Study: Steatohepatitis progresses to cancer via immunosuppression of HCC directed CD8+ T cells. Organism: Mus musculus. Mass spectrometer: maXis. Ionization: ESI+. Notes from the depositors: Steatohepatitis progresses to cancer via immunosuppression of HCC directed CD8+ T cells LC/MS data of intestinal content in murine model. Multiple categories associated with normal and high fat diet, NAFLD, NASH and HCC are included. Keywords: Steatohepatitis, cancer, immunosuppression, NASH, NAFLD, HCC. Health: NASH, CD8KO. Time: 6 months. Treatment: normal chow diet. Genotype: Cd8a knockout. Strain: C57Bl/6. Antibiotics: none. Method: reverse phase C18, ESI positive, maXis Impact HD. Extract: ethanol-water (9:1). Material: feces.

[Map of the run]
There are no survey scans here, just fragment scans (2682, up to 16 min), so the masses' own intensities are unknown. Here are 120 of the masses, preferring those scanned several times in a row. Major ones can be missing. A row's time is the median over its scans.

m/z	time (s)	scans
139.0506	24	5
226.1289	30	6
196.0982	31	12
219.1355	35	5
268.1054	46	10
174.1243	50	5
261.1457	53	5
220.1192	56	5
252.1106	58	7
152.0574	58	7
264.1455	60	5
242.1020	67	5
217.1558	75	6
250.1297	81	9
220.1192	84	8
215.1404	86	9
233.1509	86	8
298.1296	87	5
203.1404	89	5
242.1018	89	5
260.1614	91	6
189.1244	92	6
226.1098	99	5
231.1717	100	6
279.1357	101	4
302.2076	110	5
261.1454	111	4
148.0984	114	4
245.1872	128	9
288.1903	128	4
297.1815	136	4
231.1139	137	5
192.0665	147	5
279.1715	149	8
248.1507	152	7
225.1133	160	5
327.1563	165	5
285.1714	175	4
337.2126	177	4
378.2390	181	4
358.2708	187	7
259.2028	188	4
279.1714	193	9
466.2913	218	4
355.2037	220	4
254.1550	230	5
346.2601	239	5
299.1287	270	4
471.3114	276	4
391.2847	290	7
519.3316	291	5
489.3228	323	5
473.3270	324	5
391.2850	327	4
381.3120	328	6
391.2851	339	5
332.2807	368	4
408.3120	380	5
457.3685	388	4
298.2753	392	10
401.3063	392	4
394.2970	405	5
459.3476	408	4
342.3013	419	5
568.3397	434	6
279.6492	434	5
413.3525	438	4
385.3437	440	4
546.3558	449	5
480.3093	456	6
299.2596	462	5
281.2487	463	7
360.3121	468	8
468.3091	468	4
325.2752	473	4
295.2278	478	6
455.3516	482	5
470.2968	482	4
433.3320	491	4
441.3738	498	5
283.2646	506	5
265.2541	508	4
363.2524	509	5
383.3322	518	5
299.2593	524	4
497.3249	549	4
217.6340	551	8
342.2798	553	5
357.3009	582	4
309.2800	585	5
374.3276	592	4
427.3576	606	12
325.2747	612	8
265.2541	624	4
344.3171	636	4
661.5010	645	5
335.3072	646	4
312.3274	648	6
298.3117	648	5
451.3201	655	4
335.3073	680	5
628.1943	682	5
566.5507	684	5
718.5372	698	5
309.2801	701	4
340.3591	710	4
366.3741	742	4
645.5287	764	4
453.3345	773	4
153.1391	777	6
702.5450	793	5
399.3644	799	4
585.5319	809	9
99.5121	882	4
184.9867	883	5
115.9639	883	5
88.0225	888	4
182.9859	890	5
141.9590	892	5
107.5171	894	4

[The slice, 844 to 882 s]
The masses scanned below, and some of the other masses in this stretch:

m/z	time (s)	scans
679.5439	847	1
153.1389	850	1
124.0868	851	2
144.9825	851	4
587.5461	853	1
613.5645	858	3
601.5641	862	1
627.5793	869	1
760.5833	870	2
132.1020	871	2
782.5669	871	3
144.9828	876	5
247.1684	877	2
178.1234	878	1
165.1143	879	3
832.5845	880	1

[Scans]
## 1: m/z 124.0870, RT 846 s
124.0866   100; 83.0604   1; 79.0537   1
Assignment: The ion is C6H10N3+. A better scan would help confirm this.
Peaks:
- 83.0604 = C4H7N2+
- 124.0866 = C6H10N3+ precursor

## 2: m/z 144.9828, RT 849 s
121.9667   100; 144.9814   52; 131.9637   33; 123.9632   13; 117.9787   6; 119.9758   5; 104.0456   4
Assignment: Likely inorganic or metal-containing ion.

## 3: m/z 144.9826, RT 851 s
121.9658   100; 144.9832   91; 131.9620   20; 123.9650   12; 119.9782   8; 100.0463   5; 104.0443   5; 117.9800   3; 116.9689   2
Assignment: Likely inorganic or metal-containing ion.

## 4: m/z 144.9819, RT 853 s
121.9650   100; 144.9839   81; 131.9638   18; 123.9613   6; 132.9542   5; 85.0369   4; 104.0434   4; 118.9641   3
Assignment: Likely inorganic or metal-containing ion.

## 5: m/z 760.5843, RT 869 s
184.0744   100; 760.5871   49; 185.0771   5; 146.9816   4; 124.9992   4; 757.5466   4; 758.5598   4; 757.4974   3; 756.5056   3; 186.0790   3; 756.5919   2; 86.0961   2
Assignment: Likely formula C42H82NO8P ([M+H]+, ion C42H83NO8P+). Class: Glycerophospholipids. A better scan would help confirm this.
Peaks:
- 124.9992 = C2H6O4P+
- 184.0744 = C5H15NO4P+
- 760.5871 = C42H83NO8P+ precursor

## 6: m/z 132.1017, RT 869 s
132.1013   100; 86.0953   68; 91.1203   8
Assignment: Likely formula C6H13NO2 ([M+H]+, ion C6H14NO2+). Class: Carboxylic acids and derivatives. A better scan would help confirm this.
Possible structures for C6H13NO2 [M+H]+ (probability):
- 2-(propylamino)propanoic acid, CCCNC(C)C(=O)O, p=9%
- Leucine, CC(C)CC(N)C(=O)O, p=8%
- not listed, p=83%
Peaks:
- 86.0953 = C5H12N+
- 132.1013 = C6H14NO2+ precursor

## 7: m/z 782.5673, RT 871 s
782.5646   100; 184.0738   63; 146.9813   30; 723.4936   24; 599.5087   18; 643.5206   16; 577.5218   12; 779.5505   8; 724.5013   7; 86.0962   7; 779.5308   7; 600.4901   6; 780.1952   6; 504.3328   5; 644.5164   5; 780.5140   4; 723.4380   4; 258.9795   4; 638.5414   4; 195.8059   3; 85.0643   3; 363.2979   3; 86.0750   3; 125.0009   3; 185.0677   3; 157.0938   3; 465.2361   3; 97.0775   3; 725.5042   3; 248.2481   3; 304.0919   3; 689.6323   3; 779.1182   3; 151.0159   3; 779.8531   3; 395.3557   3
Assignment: Comes out with scan 5, and the two masses fit one molecule, C42H82NO8P, as [M+H]+ there and [M+Na]+ here. That would make the ion C42H82NNaO8P+.
Peaks:
- 85.0643 = C5H9O+
- 86.0962 = C5H12N+
- 146.9813 = C2H5NaO4P+
- 304.0919 = C10H20NNaO6P+
- 599.5087 = C39H67O4+
- 723.4936 = C39H73NaO8P+
- 782.5646 = C42H82NNaO8P+ precursor

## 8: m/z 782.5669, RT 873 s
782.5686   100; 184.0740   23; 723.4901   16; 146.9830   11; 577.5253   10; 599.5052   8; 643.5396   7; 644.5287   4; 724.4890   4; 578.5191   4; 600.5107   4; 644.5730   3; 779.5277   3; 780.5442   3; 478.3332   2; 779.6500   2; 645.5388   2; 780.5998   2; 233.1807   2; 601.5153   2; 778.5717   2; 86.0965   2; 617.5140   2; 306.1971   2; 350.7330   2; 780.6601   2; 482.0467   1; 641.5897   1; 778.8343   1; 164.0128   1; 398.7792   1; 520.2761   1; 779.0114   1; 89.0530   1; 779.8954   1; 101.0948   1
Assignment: Comes out with scan 5, and the two masses fit one molecule, C42H82NO8P, as [M+H]+ there and [M+Na]+ here. The ion is then C42H82NNaO8P+.
Peaks:
- 86.0965 = C5H12N+
- 146.9830 = C2H5NaO4P+
- 478.3332 = C24H49NO6P+
- 641.5897 = C41H78NaO3+
- 644.5730 = C38H79NO4P+
- 723.4901 = C39H73NaO8P+
- 724.4890 = C38H72NNaO8P+
- 782.5686 = C42H82NNaO8P+ precursor

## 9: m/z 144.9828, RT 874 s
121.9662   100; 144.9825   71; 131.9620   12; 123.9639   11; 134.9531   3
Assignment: Likely inorganic or metal-containing ion.

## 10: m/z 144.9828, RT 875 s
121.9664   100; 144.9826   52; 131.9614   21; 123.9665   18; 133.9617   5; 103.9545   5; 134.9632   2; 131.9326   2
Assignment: Likely inorganic or metal-containing ion.

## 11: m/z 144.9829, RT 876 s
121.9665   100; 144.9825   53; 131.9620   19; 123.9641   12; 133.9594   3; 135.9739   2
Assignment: Likely inorganic or metal-containing ion.

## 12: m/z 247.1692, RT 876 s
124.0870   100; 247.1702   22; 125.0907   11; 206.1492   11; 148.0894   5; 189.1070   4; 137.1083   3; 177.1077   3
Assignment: The ion is C12H19N6+. A better scan would help confirm this.
Peaks:
- 124.0870 = C6H10N3+

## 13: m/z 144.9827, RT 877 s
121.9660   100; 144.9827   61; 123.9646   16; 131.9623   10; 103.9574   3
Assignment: Likely inorganic or metal-containing ion.

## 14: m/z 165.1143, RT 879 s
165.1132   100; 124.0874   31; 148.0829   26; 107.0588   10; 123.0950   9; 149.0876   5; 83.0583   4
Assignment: Tentative composition C8H13N4+. A better scan would help confirm this.

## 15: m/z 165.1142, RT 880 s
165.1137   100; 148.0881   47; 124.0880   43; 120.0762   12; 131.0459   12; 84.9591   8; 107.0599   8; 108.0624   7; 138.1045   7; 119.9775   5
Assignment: Tentative composition C8H13N4+. A better scan would help confirm this.
Peaks:
- 107.0599 = C6H7N2+
- 124.0880 = C6H10N3+
- 148.0881 = C8H10N3+
- 165.1137 = C8H13N4+ precursor

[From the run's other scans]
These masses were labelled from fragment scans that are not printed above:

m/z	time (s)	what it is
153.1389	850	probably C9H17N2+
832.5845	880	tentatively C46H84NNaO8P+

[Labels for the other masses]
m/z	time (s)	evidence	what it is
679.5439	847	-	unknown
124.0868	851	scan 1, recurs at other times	probably C6H10N3+ (perhaps background, or a peak's tail)
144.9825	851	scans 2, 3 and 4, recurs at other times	probably an inorganic or metal-containing ion (perhaps background, or a peak's tail)
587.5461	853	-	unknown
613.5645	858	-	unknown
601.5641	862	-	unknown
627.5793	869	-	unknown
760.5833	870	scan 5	probably C42H82NO8P [M+H]+
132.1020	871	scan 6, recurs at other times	probably C6H13NO2 [M+H]+ (perhaps background, or a peak's tail)
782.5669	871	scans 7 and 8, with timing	probably [M+Na]+ of the molecule that gives 760.5833 (C42H82NO8P)
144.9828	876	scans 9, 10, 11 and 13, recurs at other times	probably an inorganic or metal-containing ion (perhaps background, or a peak's tail)
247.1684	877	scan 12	probably C12H19N6+
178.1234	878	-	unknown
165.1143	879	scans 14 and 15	tentatively C8H13N4+

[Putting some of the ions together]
- At 870 s, 2 masses probably come from one molecule, C42H82NO8P: 760.5833 [M+H]+ and 782.5669 [M+Na]+.